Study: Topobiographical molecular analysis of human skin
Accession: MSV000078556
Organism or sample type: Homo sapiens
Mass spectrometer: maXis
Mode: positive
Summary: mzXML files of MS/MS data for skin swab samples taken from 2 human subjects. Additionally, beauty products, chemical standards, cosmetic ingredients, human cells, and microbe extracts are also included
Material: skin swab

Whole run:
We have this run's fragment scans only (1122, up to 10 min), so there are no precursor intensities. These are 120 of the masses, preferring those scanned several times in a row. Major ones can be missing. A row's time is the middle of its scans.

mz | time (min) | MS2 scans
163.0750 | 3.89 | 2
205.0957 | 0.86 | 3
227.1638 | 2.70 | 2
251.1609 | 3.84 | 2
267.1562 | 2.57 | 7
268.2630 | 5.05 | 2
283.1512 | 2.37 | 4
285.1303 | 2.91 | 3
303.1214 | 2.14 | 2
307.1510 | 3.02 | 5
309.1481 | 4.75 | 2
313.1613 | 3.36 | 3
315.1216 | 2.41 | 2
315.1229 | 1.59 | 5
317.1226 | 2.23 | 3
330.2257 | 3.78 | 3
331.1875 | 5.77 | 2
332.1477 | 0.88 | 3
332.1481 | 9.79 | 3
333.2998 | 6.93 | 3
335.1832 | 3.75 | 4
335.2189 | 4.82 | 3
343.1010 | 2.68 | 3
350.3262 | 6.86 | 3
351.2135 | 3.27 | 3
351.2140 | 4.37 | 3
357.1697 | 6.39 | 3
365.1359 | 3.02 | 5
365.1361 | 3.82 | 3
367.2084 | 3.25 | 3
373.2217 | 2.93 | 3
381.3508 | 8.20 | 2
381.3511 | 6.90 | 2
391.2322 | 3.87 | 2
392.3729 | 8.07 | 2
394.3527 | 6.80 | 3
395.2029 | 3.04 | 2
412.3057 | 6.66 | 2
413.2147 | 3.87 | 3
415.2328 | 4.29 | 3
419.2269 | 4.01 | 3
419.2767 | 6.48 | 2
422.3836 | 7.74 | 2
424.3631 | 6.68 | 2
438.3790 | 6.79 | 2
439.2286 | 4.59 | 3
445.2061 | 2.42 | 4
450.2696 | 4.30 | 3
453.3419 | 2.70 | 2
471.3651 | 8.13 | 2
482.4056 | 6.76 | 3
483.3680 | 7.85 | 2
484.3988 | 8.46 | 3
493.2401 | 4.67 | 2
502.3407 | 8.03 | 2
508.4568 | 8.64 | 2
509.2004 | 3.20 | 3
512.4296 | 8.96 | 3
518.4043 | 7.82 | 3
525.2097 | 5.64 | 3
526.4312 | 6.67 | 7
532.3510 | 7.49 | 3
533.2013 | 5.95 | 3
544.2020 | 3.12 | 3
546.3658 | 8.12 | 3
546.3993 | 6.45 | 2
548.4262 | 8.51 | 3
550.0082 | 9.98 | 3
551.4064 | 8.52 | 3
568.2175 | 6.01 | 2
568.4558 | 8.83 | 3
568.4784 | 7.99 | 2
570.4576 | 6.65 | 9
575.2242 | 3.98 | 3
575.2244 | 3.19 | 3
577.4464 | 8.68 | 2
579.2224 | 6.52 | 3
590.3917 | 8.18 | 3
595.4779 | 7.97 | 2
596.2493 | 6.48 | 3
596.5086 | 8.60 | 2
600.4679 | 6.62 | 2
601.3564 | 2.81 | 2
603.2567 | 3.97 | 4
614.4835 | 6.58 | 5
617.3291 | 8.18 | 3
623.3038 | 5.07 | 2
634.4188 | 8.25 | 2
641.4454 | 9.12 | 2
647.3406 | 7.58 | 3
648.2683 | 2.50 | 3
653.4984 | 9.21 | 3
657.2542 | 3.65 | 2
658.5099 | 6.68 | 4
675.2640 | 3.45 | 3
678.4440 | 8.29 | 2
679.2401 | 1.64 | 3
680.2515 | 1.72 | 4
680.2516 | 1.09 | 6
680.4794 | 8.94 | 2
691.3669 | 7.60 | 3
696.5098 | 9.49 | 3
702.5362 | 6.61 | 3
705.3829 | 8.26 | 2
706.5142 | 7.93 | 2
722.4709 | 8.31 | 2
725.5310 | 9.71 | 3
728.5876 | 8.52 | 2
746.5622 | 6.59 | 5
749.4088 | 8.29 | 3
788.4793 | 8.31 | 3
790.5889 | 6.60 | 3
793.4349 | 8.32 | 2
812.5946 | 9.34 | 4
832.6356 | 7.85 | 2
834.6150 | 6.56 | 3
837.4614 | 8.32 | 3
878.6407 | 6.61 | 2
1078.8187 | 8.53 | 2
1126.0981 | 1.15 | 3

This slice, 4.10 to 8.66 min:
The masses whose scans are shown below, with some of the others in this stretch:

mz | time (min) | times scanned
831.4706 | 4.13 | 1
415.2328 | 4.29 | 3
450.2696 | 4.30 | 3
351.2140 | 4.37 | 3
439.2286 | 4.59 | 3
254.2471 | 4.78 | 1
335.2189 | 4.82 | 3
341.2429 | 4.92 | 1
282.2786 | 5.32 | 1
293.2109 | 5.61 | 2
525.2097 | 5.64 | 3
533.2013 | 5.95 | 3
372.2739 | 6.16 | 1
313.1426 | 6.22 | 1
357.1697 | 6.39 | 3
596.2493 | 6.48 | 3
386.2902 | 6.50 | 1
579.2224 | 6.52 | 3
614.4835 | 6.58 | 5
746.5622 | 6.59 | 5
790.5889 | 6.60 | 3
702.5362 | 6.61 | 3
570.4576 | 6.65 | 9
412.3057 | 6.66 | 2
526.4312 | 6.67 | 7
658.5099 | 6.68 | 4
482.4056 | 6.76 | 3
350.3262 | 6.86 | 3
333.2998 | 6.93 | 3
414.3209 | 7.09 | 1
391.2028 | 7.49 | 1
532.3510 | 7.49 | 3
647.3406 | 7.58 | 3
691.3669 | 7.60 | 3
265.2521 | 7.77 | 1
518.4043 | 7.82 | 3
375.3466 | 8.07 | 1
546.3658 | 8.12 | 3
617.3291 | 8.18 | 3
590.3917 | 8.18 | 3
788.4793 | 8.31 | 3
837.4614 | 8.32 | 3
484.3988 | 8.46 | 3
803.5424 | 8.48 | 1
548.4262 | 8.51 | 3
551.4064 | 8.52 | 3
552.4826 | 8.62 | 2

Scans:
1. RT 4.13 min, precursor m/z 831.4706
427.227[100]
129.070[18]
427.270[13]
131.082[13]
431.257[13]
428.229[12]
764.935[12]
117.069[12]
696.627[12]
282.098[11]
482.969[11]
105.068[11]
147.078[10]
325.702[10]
Ion formula probably C40H72NaO16+.
Assigned peaks: 117.069 = C9H9+; 129.070 = C10H9+; 427.270 = C23H39O7+

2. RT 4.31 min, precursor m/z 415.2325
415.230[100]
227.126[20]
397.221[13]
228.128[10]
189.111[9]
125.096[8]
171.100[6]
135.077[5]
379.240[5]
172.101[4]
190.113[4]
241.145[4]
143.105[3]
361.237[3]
The ion is C21H35O8+. May be an in-source fragment. (p = 0.95).
Assigned peaks: 125.096 = C8H13O+; 143.105 = C8H15O2+; 171.100 = C9H15O3+; 189.111 = C9H17O4+; 227.126 = C12H19O4+; 397.221 = C21H33O7+; 415.230 = C21H35O8+ (precursor)

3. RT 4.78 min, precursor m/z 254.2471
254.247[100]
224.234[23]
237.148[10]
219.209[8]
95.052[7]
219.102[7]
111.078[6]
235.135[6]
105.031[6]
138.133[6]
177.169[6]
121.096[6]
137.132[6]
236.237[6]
Ion formula probably C16H32NO+. Another ion of the same compound would help confirm this.

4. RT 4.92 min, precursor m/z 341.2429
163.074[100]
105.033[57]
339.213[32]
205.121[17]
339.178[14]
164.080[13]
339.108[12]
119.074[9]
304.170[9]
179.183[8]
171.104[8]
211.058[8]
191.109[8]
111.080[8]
Ion formula probably C18H33N2O4+. Another ion of the same compound would help confirm this. (p = 0.71).
Assigned peaks: 105.033 = C7H5O+; 111.080 = C7H11O+; 163.074 = C10H11O2+

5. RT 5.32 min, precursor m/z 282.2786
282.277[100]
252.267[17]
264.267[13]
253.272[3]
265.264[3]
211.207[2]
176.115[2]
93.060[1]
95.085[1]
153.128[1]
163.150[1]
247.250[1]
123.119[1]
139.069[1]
The ion is C18H36NO+. (p = 0.99).
Assigned peaks: 95.085 = C7H11+; 153.128 = C10H17O+; 211.207 = C14H27O+; 252.267 = C17H34N+; 264.267 = C18H34N+; 282.277 = C18H36NO+ (precursor)

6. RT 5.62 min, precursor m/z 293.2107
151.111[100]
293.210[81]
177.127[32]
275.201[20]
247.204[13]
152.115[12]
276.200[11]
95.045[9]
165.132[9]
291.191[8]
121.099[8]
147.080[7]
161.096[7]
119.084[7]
The ion is C18H29O3+. (p = 0.96).
Assigned peaks: 119.084 = C9H11+; 121.099 = C9H13+; 147.080 = C10H11O+; 151.111 = C10H15O+; 161.096 = C11H13O+; 177.127 = C12H17O+; 247.204 = C17H27O+; 275.201 = C18H27O2+; 293.210 = C18H29O3+ (precursor)
Structure candidates for C18H28O3 [M+H]+, most likely first: 14% Mueggelone, CCC=CCC1OC1C=CC1CCCCCCCC(=O)O1; 9% 12,13(S)-EOTrE, CCC=CCC1OC1=CC=CCCCCCCCC(=O)O; 77% other

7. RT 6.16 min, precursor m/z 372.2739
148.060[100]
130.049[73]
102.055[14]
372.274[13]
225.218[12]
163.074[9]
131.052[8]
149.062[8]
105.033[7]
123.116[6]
Tentatively 2-(pentadecanoylamino)pentanedioic acid, CCCCCCCCCCCCCCC(=O)NC(CCC(=O)O)C(=O)O or a related isomer (C20H37NO5, [M+H]+). This structure is predicted, not taken from a compound database. (p = 0.51). Likely class: Carboxylic acids and derivatives.
Assigned peaks: 102.055 = C4H8NO2+; 105.033 = C7H5O+; 123.116 = C9H15+; 130.049 = C5H8NO3+; 148.060 = C5H10NO4+; 163.074 = C10H11O2+; 225.218 = C15H29O+; 372.274 = C20H38NO5+ (precursor)

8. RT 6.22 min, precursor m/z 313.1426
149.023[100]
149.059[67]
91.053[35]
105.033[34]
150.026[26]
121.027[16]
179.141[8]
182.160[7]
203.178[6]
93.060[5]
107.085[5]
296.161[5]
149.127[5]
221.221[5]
C19H21O4+; most likely C19H20O4 as [M+H]+. No structure assigned. (p = 0.91).
Assigned peaks: 91.053 = C7H7+; 105.033 = C7H5O+; 107.085 = C8H11+; 121.027 = C7H5O2+; 149.023 = C8H5O3+; 149.059 = C9H9O2+
Structure candidates for C19H20O4 [M+H]+, most likely first: 18% Neopentyl glycol dibenzoate, CC(C)(COC(=O)c1ccccc1)COC(=O)c1ccccc1; 9% Benzyl butyl phthalate, CCCCOC(=O)c1ccccc1C(=O)OCc1ccccc1; 73% other

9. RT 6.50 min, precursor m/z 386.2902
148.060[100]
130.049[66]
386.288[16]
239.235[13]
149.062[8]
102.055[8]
[M+H]+ of C21H39NO5; probably N-Palmitoyl glutamic acid, CCCCCCCCCCCCCCCC(=O)NC(CCC(=O)O)C(=O)O or a near isomer. (p = 0.86). Likely class: Carboxylic acids and derivatives.
Assigned peaks: 102.055 = C4H8NO2+; 130.049 = C5H8NO3+; 148.060 = C5H10NO4+; 239.235 = C16H31O+; 386.288 = C21H40NO5+ (precursor)

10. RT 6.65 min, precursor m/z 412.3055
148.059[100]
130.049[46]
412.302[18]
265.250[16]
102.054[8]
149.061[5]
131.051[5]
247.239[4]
A weak lead: FA 18:1 amide of glutamic acid, C23H41NO5, [M+H]+. (p = 0.52).
Assigned peaks: 102.054 = C4H8NO2+; 130.049 = C5H8NO3+; 148.059 = C5H10NO4+; 247.239 = C18H31+; 265.250 = C18H33O+; 412.302 = C23H42NO5+ (precursor)

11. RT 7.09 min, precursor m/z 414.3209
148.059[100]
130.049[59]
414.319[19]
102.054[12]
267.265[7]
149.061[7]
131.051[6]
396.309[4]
[M+H]+ of C23H43NO5; probably Glu-C18:0, CCCCCCCCCCCCCCCCCC(=O)NC(CCC(=O)O)C(=O)O or a near isomer. (p = 0.89). Likely class: Carboxylic acids and derivatives.
Assigned peaks: 102.054 = C4H8NO2+; 130.049 = C5H8NO3+; 148.059 = C5H10NO4+; 267.265 = C18H35O+; 396.309 = C23H42NO4+; 414.319 = C23H44NO5+ (precursor)

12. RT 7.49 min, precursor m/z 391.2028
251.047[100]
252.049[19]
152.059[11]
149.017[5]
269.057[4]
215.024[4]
C22H32O4P+; most likely C22H31O4P as [M+H]+. No structure assigned. (p = 0.91). Likely class: Organic phosphoric acids and derivatives.
Assigned peaks: 251.047 = C12H12O4P+

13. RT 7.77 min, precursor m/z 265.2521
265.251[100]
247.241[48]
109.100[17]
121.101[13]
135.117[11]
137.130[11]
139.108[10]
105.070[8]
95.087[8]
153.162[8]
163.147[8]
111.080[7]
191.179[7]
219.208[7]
The ion is C18H33O+. (p = 1.00).
Assigned peaks: 95.087 = C7H11+; 105.070 = C8H9+; 109.100 = C8H13+; 111.080 = C7H11O+; 121.101 = C9H13+; 135.117 = C10H15+; 137.130 = C10H17+; 153.162 = C11H21+; 163.147 = C12H19+; 191.179 = C14H23+; 219.208 = C16H27+; 247.241 = C18H31+; 265.251 = C18H33O+ (precursor)

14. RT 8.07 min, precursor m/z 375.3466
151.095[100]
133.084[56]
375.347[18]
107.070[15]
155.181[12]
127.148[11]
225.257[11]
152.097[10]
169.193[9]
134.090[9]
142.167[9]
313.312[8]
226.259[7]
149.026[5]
C22H47O4+; most likely C22H46O4 as [M+H]+. No structure assigned. (p = 0.96). Likely class: Organooxygen compounds.
Assigned peaks: 107.070 = C4H11O3+; 127.148 = C9H19+; 151.095 = C6H15O4+; 169.193 = C12H25+; 225.257 = C16H33+; 313.312 = C20H41O2+; 375.347 = C22H47O4+ (precursor)
Structure candidates for C22H46O4 [M+H]+, most likely first: 52% 2-[2-(2-hexadecoxyethoxy)ethoxy]ethanol, CCCCCCCCCCCCCCCCOCCOCCOCCO; 5% 2-[2-[2-(2-hexyldecoxy)ethoxy]ethoxy]ethanol, CCCCCCCCC(CCCCCC)COCCOCCOCCO; 43% other

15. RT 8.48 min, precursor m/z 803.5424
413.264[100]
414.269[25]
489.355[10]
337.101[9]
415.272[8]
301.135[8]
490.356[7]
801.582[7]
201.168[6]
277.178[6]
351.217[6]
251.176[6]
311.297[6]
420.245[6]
The ion is C48H76NaO8+. (p = 1.00).
Assigned peaks: 351.217 = C20H31O5+

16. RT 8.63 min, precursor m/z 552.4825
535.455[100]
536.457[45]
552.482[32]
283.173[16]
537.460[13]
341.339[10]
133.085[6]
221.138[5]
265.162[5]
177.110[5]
C30H66NO7+; most likely C30H62O7 as [M+NH4]+. No structure assigned. (p = 0.93). Likely class: Organooxygen compounds.
Assigned peaks: 265.162 = C12H25O6+; 283.173 = C12H27O7+; 535.455 = C30H63O7+; 552.482 = C30H66NO7+ (precursor)
Structure candidates for C30H62O7 [M+NH4]+, most likely first: 49% CCCCCCCCCCCCCCCCCCOCCOCCOCCOCCOCCOCCO; 51% other

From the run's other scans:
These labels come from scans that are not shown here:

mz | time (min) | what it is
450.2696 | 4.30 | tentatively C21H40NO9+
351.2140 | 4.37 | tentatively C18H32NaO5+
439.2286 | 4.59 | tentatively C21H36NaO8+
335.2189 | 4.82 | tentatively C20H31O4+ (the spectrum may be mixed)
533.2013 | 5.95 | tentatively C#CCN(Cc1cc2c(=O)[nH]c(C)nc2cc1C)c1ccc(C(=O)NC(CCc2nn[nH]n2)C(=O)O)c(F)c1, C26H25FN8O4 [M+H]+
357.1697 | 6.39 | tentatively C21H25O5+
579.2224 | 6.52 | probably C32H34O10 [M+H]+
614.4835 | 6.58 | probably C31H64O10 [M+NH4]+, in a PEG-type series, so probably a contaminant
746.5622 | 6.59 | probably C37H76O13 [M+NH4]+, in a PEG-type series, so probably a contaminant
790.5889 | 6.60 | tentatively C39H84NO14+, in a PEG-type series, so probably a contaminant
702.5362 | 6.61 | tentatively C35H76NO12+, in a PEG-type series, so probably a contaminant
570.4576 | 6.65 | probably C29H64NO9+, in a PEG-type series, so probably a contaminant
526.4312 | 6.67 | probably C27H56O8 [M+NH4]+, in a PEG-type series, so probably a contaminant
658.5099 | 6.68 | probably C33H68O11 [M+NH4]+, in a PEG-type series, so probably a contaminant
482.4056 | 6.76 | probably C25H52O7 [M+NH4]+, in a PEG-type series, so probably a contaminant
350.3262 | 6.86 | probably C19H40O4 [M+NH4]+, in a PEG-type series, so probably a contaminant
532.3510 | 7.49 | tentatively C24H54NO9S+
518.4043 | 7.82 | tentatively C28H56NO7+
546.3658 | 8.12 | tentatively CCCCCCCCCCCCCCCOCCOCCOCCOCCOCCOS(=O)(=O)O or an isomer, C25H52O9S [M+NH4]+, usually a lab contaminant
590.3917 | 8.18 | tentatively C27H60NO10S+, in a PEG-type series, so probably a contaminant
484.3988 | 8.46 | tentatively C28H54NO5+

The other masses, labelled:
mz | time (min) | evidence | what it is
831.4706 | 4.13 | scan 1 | tentatively C40H72NaO16+
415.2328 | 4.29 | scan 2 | probably C21H35O8+
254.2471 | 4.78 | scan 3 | tentatively C16H32NO+
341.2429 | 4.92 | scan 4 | tentatively C18H33N2O4+
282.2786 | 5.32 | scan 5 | C18H36NO+
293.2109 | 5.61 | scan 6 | C18H29O3+
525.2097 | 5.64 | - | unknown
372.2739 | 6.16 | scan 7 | tentatively 2-(pentadecanoylamino)pentanedioic acid or an isomer, C20H37NO5 [M+H]+
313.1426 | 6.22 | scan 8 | probably C19H20O4 [M+H]+
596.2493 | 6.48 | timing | probably [M+NH4]+ of the molecule that gives 579.2224 (C32H34O10)
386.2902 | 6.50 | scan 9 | likely N-Palmitoyl glutamic acid or an isomer, C21H39NO5 [M+H]+
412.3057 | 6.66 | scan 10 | tentatively FA 18:1 amide of glutamic acid, C23H41NO5 [M+H]+
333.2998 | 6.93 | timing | probably [M+H]+ of the molecule that gives 350.3262 (C19H40O4), in a PEG-type series, so probably a contaminant
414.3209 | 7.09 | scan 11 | likely Glu-C18:0 or an isomer, C23H43NO5 [M+H]+
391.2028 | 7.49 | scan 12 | probably C22H31O4P [M+H]+
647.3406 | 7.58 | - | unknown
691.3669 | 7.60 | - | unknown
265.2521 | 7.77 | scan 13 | C18H33O+
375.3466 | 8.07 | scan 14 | probably C22H46O4 [M+H]+
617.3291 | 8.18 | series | probably a PEG-type polymer or detergent, in a series with steps of C2H4O
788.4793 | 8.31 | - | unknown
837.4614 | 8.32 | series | probably a PEG-type polymer or detergent, in a series with steps of C2H4O
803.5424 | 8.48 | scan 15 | C48H76NaO8+
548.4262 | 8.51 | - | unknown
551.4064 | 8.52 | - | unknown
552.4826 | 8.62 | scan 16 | probably C30H62O7 [M+NH4]+, in a PEG-type series, so probably a contaminant

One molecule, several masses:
- At 6.52 min, 2 masses probably come from one molecule, C32H34O10: 579.2224 [M+H]+ and 596.2493 [M+NH4]+.
- At 6.86 min, 2 masses probably come from one molecule, C19H40O4, in a PEG-type series, so probably a contaminant: 350.3262 [M+NH4]+ and 333.2998 [M+H]+.